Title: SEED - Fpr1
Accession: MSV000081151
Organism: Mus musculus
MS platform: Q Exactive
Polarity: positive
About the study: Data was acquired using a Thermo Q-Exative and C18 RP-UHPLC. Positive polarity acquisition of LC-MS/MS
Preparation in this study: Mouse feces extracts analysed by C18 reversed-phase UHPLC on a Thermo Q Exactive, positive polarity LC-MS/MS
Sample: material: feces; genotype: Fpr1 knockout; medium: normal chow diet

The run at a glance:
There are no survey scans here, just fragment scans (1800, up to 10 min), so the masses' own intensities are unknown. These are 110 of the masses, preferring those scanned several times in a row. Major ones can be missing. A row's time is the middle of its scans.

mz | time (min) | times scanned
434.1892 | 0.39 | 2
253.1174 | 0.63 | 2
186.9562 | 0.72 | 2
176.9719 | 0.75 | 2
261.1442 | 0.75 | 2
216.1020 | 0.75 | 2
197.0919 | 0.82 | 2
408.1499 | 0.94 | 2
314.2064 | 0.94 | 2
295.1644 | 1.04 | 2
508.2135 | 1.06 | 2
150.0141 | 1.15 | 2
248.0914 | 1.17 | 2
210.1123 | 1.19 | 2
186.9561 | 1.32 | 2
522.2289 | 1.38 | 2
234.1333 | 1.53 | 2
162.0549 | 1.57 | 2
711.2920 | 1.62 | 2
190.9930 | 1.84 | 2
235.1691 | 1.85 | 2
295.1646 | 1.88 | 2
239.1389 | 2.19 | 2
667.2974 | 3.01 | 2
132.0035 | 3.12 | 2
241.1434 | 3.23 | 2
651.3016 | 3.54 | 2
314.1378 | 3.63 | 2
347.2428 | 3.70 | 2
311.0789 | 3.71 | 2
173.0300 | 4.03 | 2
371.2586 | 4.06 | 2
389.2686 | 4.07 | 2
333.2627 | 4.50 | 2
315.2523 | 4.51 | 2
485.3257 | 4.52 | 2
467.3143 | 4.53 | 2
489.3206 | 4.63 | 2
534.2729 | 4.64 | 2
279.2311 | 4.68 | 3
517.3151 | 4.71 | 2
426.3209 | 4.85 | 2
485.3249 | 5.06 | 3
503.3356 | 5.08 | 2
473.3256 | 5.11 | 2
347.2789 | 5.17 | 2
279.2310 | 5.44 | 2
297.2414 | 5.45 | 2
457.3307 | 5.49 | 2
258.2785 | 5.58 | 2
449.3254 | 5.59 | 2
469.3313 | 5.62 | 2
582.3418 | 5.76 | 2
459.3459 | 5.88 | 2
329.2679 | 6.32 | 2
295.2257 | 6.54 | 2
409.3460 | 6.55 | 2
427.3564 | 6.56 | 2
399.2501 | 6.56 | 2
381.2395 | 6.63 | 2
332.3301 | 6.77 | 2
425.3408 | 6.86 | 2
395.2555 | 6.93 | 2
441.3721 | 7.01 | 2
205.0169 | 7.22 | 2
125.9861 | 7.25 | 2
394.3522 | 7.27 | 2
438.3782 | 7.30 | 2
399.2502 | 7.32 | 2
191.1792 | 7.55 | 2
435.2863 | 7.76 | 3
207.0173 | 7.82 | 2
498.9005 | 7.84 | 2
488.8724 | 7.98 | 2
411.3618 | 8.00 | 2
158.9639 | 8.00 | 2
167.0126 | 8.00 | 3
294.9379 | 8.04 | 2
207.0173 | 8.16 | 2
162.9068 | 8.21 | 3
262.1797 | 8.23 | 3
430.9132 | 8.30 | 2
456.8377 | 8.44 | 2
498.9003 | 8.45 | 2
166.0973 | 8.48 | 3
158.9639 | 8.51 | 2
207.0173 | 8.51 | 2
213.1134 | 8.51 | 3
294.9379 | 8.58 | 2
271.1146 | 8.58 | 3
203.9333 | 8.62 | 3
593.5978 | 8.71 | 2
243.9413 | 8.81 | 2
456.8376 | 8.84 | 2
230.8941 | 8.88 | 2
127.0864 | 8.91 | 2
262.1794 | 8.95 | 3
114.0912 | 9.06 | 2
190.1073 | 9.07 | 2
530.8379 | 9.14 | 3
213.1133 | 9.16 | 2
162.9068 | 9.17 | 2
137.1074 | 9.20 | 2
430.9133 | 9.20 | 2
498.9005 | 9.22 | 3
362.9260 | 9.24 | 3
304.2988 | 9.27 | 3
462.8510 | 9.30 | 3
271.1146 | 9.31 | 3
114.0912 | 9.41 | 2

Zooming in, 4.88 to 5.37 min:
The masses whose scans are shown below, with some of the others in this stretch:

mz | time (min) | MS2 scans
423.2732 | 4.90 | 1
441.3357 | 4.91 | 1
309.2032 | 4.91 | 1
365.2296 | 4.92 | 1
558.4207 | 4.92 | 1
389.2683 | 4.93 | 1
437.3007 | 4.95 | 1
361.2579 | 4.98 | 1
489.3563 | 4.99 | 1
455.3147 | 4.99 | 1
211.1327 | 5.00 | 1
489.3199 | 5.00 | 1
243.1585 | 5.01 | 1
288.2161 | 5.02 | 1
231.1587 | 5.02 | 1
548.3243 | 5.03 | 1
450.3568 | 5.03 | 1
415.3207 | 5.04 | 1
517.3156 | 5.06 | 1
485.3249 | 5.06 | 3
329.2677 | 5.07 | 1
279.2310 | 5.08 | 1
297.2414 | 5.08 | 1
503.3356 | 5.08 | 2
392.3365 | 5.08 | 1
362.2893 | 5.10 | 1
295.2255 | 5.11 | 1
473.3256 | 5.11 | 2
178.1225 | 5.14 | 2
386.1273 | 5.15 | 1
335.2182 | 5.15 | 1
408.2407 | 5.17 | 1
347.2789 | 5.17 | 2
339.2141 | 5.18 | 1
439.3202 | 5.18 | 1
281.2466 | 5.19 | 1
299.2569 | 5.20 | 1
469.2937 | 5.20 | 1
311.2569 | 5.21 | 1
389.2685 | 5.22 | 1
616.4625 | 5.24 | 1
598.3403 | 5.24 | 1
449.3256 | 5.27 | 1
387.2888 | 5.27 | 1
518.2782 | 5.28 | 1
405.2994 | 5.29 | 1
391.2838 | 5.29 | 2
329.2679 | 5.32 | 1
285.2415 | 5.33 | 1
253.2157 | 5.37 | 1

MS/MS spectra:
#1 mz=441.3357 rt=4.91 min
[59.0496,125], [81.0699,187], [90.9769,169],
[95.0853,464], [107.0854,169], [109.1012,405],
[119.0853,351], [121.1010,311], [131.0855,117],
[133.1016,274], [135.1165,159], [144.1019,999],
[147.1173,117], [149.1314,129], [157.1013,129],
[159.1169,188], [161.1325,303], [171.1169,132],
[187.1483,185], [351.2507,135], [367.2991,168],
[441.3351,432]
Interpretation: Ion formula probably C29H45O3+. Estimated probability 0.87.
Peak assignments:
- 59.0496 C3H7O+
- 81.0699 C6H9+
- 95.0853 C7H11+
- 107.0854 C8H11+
- 109.1012 C8H13+
- 119.0853 C9H11+
- 121.1010 C9H13+
- 131.0855 C10H11+
- 133.1016 C10H13+
- 135.1165 C10H15+
- 147.1173 C11H15+
- 157.1013 C12H13+
- 159.1169 C12H15+
- 161.1325 C12H17+
- 171.1169 C13H15+
- 187.1483 C14H19+
- 367.2991 C26H39O+ (loss of C3H6O2)
- 441.3351 precursor

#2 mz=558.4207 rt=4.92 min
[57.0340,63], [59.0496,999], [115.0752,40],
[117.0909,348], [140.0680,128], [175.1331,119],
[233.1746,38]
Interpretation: C27H56O10, seen as [M+NH4]+; assigned to PPG (9), CC(O)COC(C)COC(C)COC(C)COC(C)COC(C)COC(C)COC(C)COC(C)CO. Estimated probability 0.97. Class: Organooxygen compounds.
Ranked candidates for C27H56O10 [M+NH4]+:
- PPG (9), CC(O)COC(C)COC(C)COC(C)COC(C)COC(C)COC(C)COC(C)COC(C)CO (0.97)
- something else (0.03)
Peak assignments:
- 57.0340 C3H5O+
- 59.0496 C3H7O+
- 117.0909 C6H13O2+
- 175.1331 C9H19O3+

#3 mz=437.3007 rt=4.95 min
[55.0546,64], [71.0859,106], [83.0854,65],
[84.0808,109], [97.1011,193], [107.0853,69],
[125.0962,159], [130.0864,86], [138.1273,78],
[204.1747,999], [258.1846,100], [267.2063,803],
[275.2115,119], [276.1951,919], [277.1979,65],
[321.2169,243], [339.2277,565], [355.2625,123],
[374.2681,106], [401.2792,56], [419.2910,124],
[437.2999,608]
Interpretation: Ion formula probably C24H41N2O5+. Estimated probability 0.64.
Peak assignments:
- 55.0546 C4H7+
- 71.0859 C5H11+
- 83.0854 C6H11+
- 84.0808 C5H10N+
- 97.1011 C7H13+
- 107.0853 C8H11+
- 125.0962 C8H13O+
- 130.0864 C6H12NO2+
- 138.1273 C9H16N+
- 204.1747 C14H22N+
- 258.1846 C17H24NO+
- 267.2063 C15H27N2O2+
- 275.2115 C17H27N2O+
- 276.1951 C17H26NO2+
- 321.2169 C18H29N2O3+
- 339.2277 C18H31N2O4+ (loss of C6H10O)
- 374.2681 C23H36NO3+ (loss of CH5NO2)
- 401.2792 C24H37N2O3+ (loss of 2 H2O)
- 419.2910 C24H39N2O4+ (loss of H2O)
- 437.2999 precursor

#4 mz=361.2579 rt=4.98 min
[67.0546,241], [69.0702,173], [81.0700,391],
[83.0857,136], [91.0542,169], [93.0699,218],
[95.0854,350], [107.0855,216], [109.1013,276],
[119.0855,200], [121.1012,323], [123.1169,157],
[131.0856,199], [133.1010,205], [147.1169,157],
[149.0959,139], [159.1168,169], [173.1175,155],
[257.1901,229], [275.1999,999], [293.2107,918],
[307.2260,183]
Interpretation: C19H37O6+; most likely C19H36O6 as [M+H]+. No structure assigned. Estimated probability 0.96. Class: Fatty Acyls.
Peak assignments:
- 67.0546 C5H7+
- 69.0702 C5H9+
- 81.0700 C6H9+
- 83.0857 C6H11+
- 91.0542 C7H7+
- 93.0699 C7H9+
- 95.0854 C7H11+
- 107.0855 C8H11+
- 109.1013 C8H13+
- 119.0855 C9H11+
- 121.1012 C9H13+
- 123.1169 C9H15+
- 131.0856 C10H11+
- 133.1010 C10H13+
- 147.1169 C11H15+
- 149.0959 C10H13O+
- 159.1168 C12H15+
- 173.1175 C9H17O3+
- 257.1901 C18H25O+
- 275.1999 C18H27O2+
- 293.2107 C18H29O3+
- 307.2260 C19H31O3+ (loss of 3 H2O)

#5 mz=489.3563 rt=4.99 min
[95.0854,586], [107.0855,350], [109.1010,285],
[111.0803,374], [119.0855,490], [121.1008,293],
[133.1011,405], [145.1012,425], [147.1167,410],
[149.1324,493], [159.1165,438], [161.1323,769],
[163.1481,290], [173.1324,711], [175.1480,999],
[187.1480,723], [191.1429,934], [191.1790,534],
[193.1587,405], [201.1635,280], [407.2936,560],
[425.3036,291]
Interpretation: C30H49O5+; most likely C30H48O5 as [M+H]+. No structure assigned. Estimated probability 0.93. Class: Prenol lipids.
Peak assignments:
- 95.0854 C7H11+
- 107.0855 C8H11+
- 109.1010 C8H13+
- 111.0803 C7H11O+
- 119.0855 C9H11+
- 121.1008 C9H13+
- 133.1011 C10H13+
- 145.1012 C11H13+
- 147.1167 C11H15+
- 149.1324 C11H17+
- 159.1165 C12H15+
- 161.1323 C12H17+
- 163.1481 C12H19+
- 173.1324 C13H17+
- 175.1480 C13H19+
- 187.1480 C14H19+
- 191.1429 C13H19O+
- 191.1790 C14H23+
- 193.1587 C13H21O+
- 201.1635 C15H21+
- 407.2936 C28H39O2+
- 425.3036 C28H41O3+

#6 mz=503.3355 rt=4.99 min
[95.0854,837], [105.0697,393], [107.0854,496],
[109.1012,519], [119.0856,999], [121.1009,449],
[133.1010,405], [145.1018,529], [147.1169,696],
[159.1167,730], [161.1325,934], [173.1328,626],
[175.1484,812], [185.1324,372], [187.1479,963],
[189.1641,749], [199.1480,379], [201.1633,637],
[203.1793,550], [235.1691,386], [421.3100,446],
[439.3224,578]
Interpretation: C30H47O6+; most likely C30H46O6 as [M+H]+. No structure assigned. Estimated probability 0.94.
Peak assignments:
- 95.0854 C7H11+
- 105.0697 C8H9+
- 107.0854 C8H11+
- 109.1012 C8H13+
- 119.0856 C9H11+
- 121.1009 C9H13+
- 133.1010 C10H13+
- 145.1018 C11H13+
- 147.1169 C11H15+
- 159.1167 C12H15+
- 161.1325 C12H17+
- 173.1328 C13H17+
- 175.1484 C13H19+
- 185.1324 C14H17+
- 187.1479 C14H19+
- 189.1641 C14H21+
- 199.1480 C15H19+
- 201.1633 C15H21+
- 203.1793 C15H23+
- 235.1691 C15H23O2+
- 421.3100 C29H41O2+
- 439.3224 C29H43O3+ (loss of CH2O2 + H2O)

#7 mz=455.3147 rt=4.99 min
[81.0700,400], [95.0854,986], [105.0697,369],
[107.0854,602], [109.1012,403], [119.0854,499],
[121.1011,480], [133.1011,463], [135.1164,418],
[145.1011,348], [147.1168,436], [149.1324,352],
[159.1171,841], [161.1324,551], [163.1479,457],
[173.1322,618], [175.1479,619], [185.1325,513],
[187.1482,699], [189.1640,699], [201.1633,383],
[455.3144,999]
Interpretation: Ion formula C29H43O4+; adduct and structure open. Estimated probability 1.00.
Peak assignments:
- 81.0700 C6H9+
- 95.0854 C7H11+
- 105.0697 C8H9+
- 107.0854 C8H11+
- 109.1012 C8H13+
- 119.0854 C9H11+
- 121.1011 C9H13+
- 133.1011 C10H13+
- 135.1164 C10H15+
- 145.1011 C11H13+
- 147.1168 C11H15+
- 149.1324 C11H17+
- 159.1171 C12H15+
- 161.1324 C12H17+
- 163.1479 C12H19+
- 173.1322 C13H17+
- 175.1479 C13H19+
- 185.1325 C14H17+
- 187.1482 C14H19+
- 189.1640 C14H21+
- 201.1633 C15H21+
- 455.3144 precursor

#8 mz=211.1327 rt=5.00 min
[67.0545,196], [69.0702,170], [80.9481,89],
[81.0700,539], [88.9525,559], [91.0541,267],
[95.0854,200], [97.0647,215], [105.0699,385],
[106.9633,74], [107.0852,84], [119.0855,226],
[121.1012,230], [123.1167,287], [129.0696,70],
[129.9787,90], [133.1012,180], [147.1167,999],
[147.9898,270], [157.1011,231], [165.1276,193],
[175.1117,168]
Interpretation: Ion formula C12H19O3+; adduct and structure open. Estimated probability 1.00.
Peak assignments:
- 67.0545 C5H7+
- 69.0702 C5H9+
- 81.0700 C6H9+
- 91.0541 C7H7+
- 95.0854 C7H11+
- 97.0647 C6H9O+
- 105.0699 C8H9+
- 107.0852 C8H11+
- 119.0855 C9H11+ (loss of C3H8O3)
- 121.1012 C9H13+ (loss of C3H6O3)
- 123.1167 C9H15+ (loss of C3H4O3)
- 129.0696 C10H9+
- 133.1012 C10H13+ (loss of C2H6O3)
- 147.1167 C11H15+ (loss of CH2O2 + H2O)
- 157.1011 C12H13+ (loss of 3 H2O)
- 165.1276 C11H17O+ (loss of CH2O2)
- 175.1117 C12H15O+ (loss of 2 H2O)

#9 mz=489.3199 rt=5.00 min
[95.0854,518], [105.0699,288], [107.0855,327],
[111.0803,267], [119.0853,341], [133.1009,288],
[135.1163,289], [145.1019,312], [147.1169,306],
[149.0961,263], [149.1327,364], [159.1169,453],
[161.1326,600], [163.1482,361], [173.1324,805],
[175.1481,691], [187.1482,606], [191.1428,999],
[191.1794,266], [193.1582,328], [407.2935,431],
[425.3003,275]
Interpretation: C29H45O6+; most likely C29H44O6 as [M+H]+. No structure assigned. Estimated probability 0.92.
Ranked candidates for C29H44O6 [M+H]+:
- CC1(C)CCC2(C(=O)O)CCC3=C(CCC4C3(C)CCC3C4(C)CC(O)C(O)C3(C)C(=O)O)C2C1 (0.16)
- something else (0.84)
Peak assignments:
- 95.0854 C7H11+
- 105.0699 C8H9+
- 107.0855 C8H11+
- 111.0803 C7H11O+
- 119.0853 C9H11+
- 133.1009 C10H13+
- 135.1163 C10H15+
- 145.1019 C11H13+
- 147.1169 C11H15+
- 149.0961 C10H13O+
- 149.1327 C11H17+
- 159.1169 C12H15+
- 161.1326 C12H17+
- 163.1482 C12H19+
- 173.1324 C13H17+
- 175.1481 C13H19+
- 187.1482 C14H19+
- 191.1428 C13H19O+
- 191.1794 C14H23+
- 193.1582 C13H21O+
- 407.2935 C28H39O2+

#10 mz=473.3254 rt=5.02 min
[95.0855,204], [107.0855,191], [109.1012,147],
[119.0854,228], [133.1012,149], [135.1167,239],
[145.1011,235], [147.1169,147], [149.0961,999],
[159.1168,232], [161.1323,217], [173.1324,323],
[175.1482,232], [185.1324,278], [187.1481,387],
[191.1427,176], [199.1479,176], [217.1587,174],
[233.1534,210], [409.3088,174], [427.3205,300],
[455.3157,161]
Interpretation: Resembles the [M+H]+ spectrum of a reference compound (C=C(C)C1CCC2(C(=O)O)CCC3(C)C(CCC4C5(C)CCC(=O)C(C)(C)C5C(O)CC43C)C12, m/z 471.3469); the precursor differs by +O -CH2. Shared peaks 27, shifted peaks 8. Ion C29H45O5+, neutral C29H44O5. Treat the relationship as a lead only.
Peak assignments:
- 95.0855 C7H11+
- 107.0855 C8H11+
- 109.1012 C8H13+
- 119.0854 C9H11+
- 133.1012 C10H13+
- 135.1167 C10H15+
- 145.1011 C11H13+
- 147.1169 C11H15+
- 149.0961 C10H13O+
- 159.1168 C12H15+
- 161.1323 C12H17+
- 173.1324 C13H17+
- 175.1482 C13H19+
- 185.1324 C14H17+
- 187.1481 C14H19+
- 191.1427 C13H19O+
- 199.1479 C15H19+
- 217.1587 C15H21O+
- 233.1534 C15H21O2+
- 409.3088 C28H41O2+ (loss of CH2O2 + H2O)
- 455.3157 C29H43O4+ (loss of H2O)

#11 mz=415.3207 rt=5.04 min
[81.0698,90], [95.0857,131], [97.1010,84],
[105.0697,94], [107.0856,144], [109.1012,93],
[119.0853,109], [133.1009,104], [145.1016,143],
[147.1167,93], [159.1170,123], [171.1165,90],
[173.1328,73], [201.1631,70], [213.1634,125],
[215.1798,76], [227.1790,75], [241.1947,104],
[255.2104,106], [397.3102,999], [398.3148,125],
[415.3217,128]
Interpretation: Ion formula C27H43O3+; adduct and structure open. Estimated probability 1.00. Class: Steroids and steroid derivatives.
Peak assignments:
- 81.0698 C6H9+
- 95.0857 C7H11+
- 97.1010 C7H13+
- 105.0697 C8H9+
- 107.0856 C8H11+
- 109.1012 C8H13+
- 119.0853 C9H11+
- 133.1009 C10H13+
- 145.1016 C11H13+
- 147.1167 C11H15+
- 159.1170 C12H15+
- 171.1165 C13H15+
- 173.1328 C13H17+
- 201.1631 C15H21+
- 213.1634 C16H21+
- 215.1798 C16H23+
- 227.1790 C17H23+
- 241.1947 C18H25+
- 255.2104 C19H27+
- 397.3102 C27H41O2+ (loss of H2O)
- 415.3217 precursor

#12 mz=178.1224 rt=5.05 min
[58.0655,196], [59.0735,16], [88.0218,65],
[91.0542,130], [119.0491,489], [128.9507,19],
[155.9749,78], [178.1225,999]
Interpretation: Ion formula C11H16NO+; adduct and structure open. Estimated probability 1.00.
Ranked candidates for C11H16NO [M]+:
- (3-formylphenyl)methyl-trimethylazanium, C[N+](C)(C)Cc1cccc(C=O)c1 (0.34)
- (2-formylphenyl)methyl-trimethylazanium, C[N+](C)(C)Cc1ccccc1C=O (0.27)
- trimethyl(phenacyl)azanium, C[N+](C)(C)CC(=O)c1ccccc1 (0.16)
- (4-formylphenyl)methyl-trimethylazanium, C[N+](C)(C)Cc1ccc(C=O)cc1 (0.04)
- something else (0.19)
Peak assignments:
- 58.0655 C3H8N+
- 91.0542 C7H7+ (loss of C4H9NO)
- 119.0491 C8H7O+ (loss of C3H9N)
- 178.1225 precursor

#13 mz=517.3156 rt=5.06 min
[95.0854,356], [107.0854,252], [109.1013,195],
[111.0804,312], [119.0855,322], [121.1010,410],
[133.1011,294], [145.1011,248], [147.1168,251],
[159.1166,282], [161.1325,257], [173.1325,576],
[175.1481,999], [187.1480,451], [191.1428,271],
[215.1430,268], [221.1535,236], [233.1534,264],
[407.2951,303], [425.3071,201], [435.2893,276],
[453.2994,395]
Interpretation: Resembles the [M+H]+ spectrum of ilexgeninA (CC1CCC2(C(=O)O)CCC3(C)C(=CCC4C5(C)CCC(O)C(C)(C(=O)O)C5CCC43C)C2C1(C)O, m/z 503.3367); the precursor differs by +O -H2. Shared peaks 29, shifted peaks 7. So [M+H]+ of C30H44O7. Likely change: CH2 oxidized to a carbonyl. The scaffold is a hypothesis.
Peak assignments:
- 95.0854 C7H11+
- 107.0854 C8H11+
- 109.1013 C8H13+
- 119.0855 C9H11+
- 121.1010 C9H13+
- 133.1011 C10H13+
- 145.1011 C11H13+
- 147.1168 C11H15+
- 159.1166 C12H15+
- 161.1325 C12H17+
- 173.1325 C13H17+
- 175.1481 C13H19+
- 187.1480 C14H19+
- 191.1428 C13H19O+
- 215.1430 C15H19O+
- 221.1535 C14H21O2+
- 233.1534 C15H21O2+
- 407.2951 C28H39O2+
- 435.2893 C29H39O3+
- 453.2994 C29H41O4+ (loss of CH2O2 + H2O)

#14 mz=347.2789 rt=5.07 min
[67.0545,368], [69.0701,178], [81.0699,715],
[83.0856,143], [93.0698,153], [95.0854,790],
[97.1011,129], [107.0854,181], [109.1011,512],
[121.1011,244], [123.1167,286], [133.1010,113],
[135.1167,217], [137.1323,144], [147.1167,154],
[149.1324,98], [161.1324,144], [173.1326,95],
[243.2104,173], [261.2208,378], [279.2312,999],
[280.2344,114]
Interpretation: C19H39O5+; most likely C19H38O5 as [M+H]+. No structure assigned. Estimated probability 0.99. Class: Fatty Acyls.
Ranked candidates for C19H38O5 [M+H]+:
- methyl 9,10,18-trihydroxyoctadecanoate, COC(=O)CCCCCCCC(O)C(O)CCCCCCCCO (0.04)
- 9,18-dihydroxy-10-methoxyoctadecanoic acid, COC(CCCCCCCCO)C(O)CCCCCCCC(=O)O (0.04)
- 10,18-dihydroxy-9-methoxyoctadecanoic acid, COC(CCCCCCCC(=O)O)C(O)CCCCCCCCO (0.04)
- something else (0.88)
Peak assignments:
- 67.0545 C5H7+
- 69.0701 C5H9+
- 81.0699 C6H9+
- 83.0856 C6H11+
- 93.0698 C7H9+
- 95.0854 C7H11+
- 97.1011 C7H13+
- 107.0854 C8H11+
- 109.1011 C8H13+
- 121.1011 C9H13+
- 123.1167 C9H15+
- 133.1010 C10H13+
- 135.1167 C10H15+
- 137.1323 C10H17+
- 147.1167 C11H15+
- 149.1324 C11H17+
- 161.1324 C12H17+
- 173.1326 C13H17+
- 243.2104 C18H27+
- 261.2208 C18H29O+
- 279.2312 C18H31O2+

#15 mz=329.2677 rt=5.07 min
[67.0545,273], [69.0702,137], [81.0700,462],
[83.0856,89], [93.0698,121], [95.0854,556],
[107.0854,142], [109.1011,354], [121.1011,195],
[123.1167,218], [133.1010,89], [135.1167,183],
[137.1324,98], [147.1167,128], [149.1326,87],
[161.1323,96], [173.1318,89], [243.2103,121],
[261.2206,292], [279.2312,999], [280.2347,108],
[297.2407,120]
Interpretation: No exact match. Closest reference: FA 18:1;O methyl ester ([M+H-H2O]+ 295.2632), shifted by +34.0055 (+H2O2). 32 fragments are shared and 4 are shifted. Ion formula C19H37O4+. Reads as two hydroxyls across a double bond. Treat the relationship as a lead only.
Peak assignments:
- 67.0545 C5H7+
- 69.0702 C5H9+
- 81.0700 C6H9+
- 83.0856 C6H11+
- 93.0698 C7H9+
- 95.0854 C7H11+
- 107.0854 C8H11+
- 109.1011 C8H13+
- 121.1011 C9H13+
- 123.1167 C9H15+
- 133.1010 C10H13+
- 135.1167 C10H15+
- 137.1324 C10H17+
- 147.1167 C11H15+
- 149.1326 C11H17+
- 161.1323 C12H17+
- 279.2312 C18H31O2+
- 297.2407 C18H33O3+ (loss of CH4O)

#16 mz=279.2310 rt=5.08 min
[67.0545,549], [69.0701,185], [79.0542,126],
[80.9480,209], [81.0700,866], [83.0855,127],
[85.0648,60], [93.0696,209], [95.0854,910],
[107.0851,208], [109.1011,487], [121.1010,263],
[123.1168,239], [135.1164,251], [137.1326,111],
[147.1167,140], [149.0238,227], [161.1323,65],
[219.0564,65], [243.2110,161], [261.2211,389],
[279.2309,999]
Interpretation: Ion formula C18H31O2+; adduct and structure open. Estimated probability 1.00. Class: Fatty Acyls.
Peak assignments:
- 67.0545 C5H7+
- 69.0701 C5H9+
- 79.0542 C6H7+
- 81.0700 C6H9+
- 83.0855 C6H11+
- 85.0648 C5H9O+
- 93.0696 C7H9+
- 95.0854 C7H11+
- 107.0851 C8H11+
- 109.1011 C8H13+
- 121.1010 C9H13+
- 123.1168 C9H15+
- 135.1164 C10H15+
- 137.1326 C10H17+
- 147.1167 C11H15+
- 161.1323 C12H17+
- 243.2110 C18H27+ (loss of 2 H2O)
- 261.2211 C18H29O+ (loss of H2O)
- 279.2309 precursor

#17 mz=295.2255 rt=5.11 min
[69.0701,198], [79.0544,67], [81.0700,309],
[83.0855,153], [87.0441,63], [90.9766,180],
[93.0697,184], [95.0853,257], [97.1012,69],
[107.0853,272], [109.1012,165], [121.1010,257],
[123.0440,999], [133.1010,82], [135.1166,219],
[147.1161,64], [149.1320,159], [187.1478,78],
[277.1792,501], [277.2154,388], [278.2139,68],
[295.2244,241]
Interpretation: Ion formula C18H31O3+; adduct and structure open. Estimated probability 0.99.
Peak assignments:
- 69.0701 C5H9+
- 79.0544 C6H7+
- 81.0700 C6H9+
- 83.0855 C6H11+
- 87.0441 C4H7O2+
- 93.0697 C7H9+
- 95.0853 C7H11+
- 97.1012 C7H13+
- 107.0853 C8H11+
- 109.1012 C8H13+
- 121.1010 C9H13+
- 123.0440 C7H7O2+
- 133.1010 C10H13+
- 135.1166 C10H15+
- 147.1161 C11H15+
- 149.1320 C11H17+
- 277.2154 C18H29O2+ (loss of H2O)
- 295.2244 precursor

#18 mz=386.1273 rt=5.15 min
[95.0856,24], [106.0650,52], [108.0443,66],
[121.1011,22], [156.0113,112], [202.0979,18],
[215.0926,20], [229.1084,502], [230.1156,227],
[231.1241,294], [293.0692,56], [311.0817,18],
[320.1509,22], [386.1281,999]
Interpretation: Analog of Sulfapyrazole (Cc1cc(NS(=O)(=O)c2ccc(N)cc2)n(-c2ccccc2)n1); mass difference +57.0215, +C2H3NO. 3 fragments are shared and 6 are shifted. Formula C18H19N5O3S, [M+H]+. The scaffold is a hypothesis.
Peak assignments:
- 106.0650 C7H8N+
- 108.0443 C6H6NO+
- 156.0113 C6H6NO2S+
- 202.0979 C11H12N3O+
- 215.0926 C11H11N4O+
- 229.1084 C12H13N4O+
- 230.1156 C12H14N4O+•
- 231.1241 C12H15N4O+
- 293.0692 C12H13N4O3S+ (loss of C6H7N)
- 386.1281 precursor

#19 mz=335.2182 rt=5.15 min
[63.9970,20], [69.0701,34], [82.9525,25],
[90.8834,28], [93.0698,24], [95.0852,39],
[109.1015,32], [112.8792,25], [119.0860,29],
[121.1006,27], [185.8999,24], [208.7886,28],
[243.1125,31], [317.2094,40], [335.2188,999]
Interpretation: Ion formula probably C18H32NaO4+. Estimated probability 0.74.
Peak assignments:
- 69.0701 C5H9+
- 93.0698 C7H9+
- 95.0852 C7H11+
- 109.1015 C8H13+
- 119.0860 C9H11+
- 121.1006 C9H13+
- 317.2094 C18H30NaO3+ (loss of H2O)
- 335.2188 precursor

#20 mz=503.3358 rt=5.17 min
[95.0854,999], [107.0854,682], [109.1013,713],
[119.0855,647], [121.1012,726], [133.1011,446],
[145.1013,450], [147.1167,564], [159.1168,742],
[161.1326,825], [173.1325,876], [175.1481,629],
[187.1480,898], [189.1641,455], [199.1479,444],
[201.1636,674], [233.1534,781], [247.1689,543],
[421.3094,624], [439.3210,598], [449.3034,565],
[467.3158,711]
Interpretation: C30H47O6+; most likely C30H46O6 as [M+H]+. No structure assigned. Estimated probability 0.83.
Peak assignments:
- 95.0854 C7H11+
- 107.0854 C8H11+
- 109.1013 C8H13+
- 119.0855 C9H11+
- 121.1012 C9H13+
- 133.1011 C10H13+
- 145.1013 C11H13+
- 147.1167 C11H15+
- 159.1168 C12H15+
- 161.1326 C12H17+
- 173.1325 C13H17+
- 175.1481 C13H19+
- 187.1480 C14H19+
- 189.1641 C14H21+
- 199.1479 C15H19+
- 201.1636 C15H21+
- 233.1534 C15H21O2+
- 247.1689 C16H23O2+
- 421.3094 C29H41O2+
- 439.3210 C29H43O3+ (loss of CH2O2 + H2O)
- 449.3034 C30H41O3+ (loss of 3 H2O)
- 467.3158 C30H43O4+ (loss of 2 H2O)

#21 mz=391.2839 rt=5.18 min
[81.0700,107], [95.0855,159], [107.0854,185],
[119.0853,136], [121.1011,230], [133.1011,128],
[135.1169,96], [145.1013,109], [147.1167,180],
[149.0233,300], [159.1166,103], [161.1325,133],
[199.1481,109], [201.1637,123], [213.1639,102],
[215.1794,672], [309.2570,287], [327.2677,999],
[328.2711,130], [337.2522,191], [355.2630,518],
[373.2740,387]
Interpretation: Putatively 12-Ketolithocholic acid (C24H38O4, [M+H]+): CC(CCC(=O)O)C1CCC2C3CCC4CC(O)CCC4(C)C3CC(=O)C12C.
Peak assignments:
- 95.0855 C7H11+
- 107.0854 C8H11+
- 119.0853 C9H11+
- 121.1011 C9H13+
- 133.1011 C10H13+
- 135.1169 C10H15+
- 145.1013 C11H13+
- 147.1167 C11H15+
- 159.1166 C12H15+
- 161.1325 C12H17+
- 199.1481 C15H19+
- 201.1637 C15H21+
- 213.1639 C16H21+
- 215.1794 C16H23+
- 309.2570 C23H33+
- 327.2677 C23H35O+ (loss of CH2O2 + H2O)
- 337.2522 C24H33O+ (loss of 3 H2O)
- 355.2630 C24H35O2+ (loss of 2 H2O)
- 373.2740 C24H37O3+ (loss of H2O)

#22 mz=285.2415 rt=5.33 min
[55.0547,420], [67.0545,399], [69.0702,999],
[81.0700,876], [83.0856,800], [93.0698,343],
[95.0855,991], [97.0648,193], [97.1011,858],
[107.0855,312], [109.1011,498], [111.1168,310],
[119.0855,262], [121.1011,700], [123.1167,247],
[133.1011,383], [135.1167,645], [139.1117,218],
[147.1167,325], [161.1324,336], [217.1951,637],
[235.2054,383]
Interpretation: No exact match. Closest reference: Methyl 12-hydroxyoctadecanoate, CCCCCCC(O)CCCCCCCCCCC(=O)OC ([M+H]+ 315.2894), shifted by -30.0470 (-C2H6). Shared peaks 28, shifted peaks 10. So [M+H]+ of C17H32O3.
Peak assignments:
- 55.0547 C4H7+
- 67.0545 C5H7+
- 69.0702 C5H9+
- 81.0700 C6H9+
- 83.0856 C6H11+
- 93.0698 C7H9+
- 95.0855 C7H11+
- 97.0648 C6H9O+
- 97.1011 C7H13+
- 107.0855 C8H11+
- 109.1011 C8H13+
- 111.1168 C8H15+
- 119.0855 C9H11+
- 121.1011 C9H13+
- 123.1167 C9H15+
- 133.1011 C10H13+
- 135.1167 C10H15+
- 139.1117 C9H15O+
- 147.1167 C11H15+
- 217.1951 C16H25+
- 235.2054 C16H27O+

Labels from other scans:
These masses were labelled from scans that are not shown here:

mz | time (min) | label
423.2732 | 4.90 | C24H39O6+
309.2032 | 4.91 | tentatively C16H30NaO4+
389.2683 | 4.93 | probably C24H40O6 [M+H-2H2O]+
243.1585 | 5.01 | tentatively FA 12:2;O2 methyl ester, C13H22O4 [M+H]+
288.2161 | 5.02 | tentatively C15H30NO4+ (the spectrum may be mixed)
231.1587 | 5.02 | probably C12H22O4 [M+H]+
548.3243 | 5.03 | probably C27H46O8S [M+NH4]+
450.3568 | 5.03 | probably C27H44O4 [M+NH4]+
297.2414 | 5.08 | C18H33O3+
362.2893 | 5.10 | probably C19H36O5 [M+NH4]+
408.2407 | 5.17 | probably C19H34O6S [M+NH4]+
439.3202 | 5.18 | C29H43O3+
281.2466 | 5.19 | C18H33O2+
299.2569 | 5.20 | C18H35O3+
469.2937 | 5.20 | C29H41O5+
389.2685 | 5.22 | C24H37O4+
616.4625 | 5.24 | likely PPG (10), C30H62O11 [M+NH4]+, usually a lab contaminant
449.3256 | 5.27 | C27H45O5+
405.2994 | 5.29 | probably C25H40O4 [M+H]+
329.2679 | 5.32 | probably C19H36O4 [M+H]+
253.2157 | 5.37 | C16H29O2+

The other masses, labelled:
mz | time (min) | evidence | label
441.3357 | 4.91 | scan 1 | tentatively C29H45O3+
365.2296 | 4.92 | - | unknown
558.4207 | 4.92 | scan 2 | PPG (9), C27H56O10 [M+NH4]+, usually a lab contaminant
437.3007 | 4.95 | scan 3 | tentatively C24H41N2O5+
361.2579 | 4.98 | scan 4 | probably C19H36O6 [M+H]+
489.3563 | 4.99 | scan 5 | probably C30H48O5 [M+H]+
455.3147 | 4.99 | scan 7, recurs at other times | C29H43O4+ (perhaps background, or a peak's tail)
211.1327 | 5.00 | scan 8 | C12H19O3+
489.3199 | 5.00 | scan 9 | probably C29H44O6 [M+H]+
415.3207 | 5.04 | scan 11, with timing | probably [M+H-H2O]+ of the molecule that gives 450.3568 (C27H44O4)
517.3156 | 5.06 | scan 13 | probably C30H44O7 [M+H]+
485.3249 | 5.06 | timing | probably [M+H-H2O]+ of the molecule that gives 503.3356 (C30H46O6)
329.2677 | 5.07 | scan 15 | C19H37O4+
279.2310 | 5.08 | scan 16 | C18H31O2+
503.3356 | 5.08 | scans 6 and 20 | probably C30H46O6 [M+H]+
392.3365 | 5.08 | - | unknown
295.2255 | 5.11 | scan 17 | C18H31O3+
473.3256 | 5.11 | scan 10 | probably C29H44O5 [M+H]+
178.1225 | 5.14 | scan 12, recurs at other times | C11H16NO+ (perhaps background, or a peak's tail)
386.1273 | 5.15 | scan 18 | probably C18H19N5O3S [M+H]+
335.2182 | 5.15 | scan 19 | tentatively C18H32NaO4+
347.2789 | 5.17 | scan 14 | probably C19H38O5 [M+H]+
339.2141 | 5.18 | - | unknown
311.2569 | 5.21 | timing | probably [M+H-2H2O]+ of the molecule that gives 347.2789 (C19H38O5)
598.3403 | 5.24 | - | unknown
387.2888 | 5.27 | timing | probably [M+H-H2O]+ of the molecule that gives 405.2994 (C25H40O4)
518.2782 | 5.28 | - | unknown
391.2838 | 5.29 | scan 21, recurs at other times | putatively 12-Ketolithocholic acid, C24H38O4 [M+H]+ (perhaps background, or a peak's tail)
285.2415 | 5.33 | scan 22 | probably C17H32O3 [M+H]+

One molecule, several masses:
- At 5.03 min, 2 masses probably come from one molecule, C27H44O4: 450.3568 [M+NH4]+ and 415.3207 [M+H-H2O]+.
- At 5.08 min, 2 masses probably come from one molecule, C30H46O6: 503.3356 [M+H]+ and 485.3249 [M+H-H2O]+.
- At 5.17 min, 2 masses probably come from one molecule, C19H38O5: 347.2789 [M+H]+ and 311.2569 [M+H-2H2O]+.
- At 5.29 min, 2 masses probably come from one molecule, C25H40O4: 405.2994 [M+H]+ and 387.2888 [M+H-H2O]+.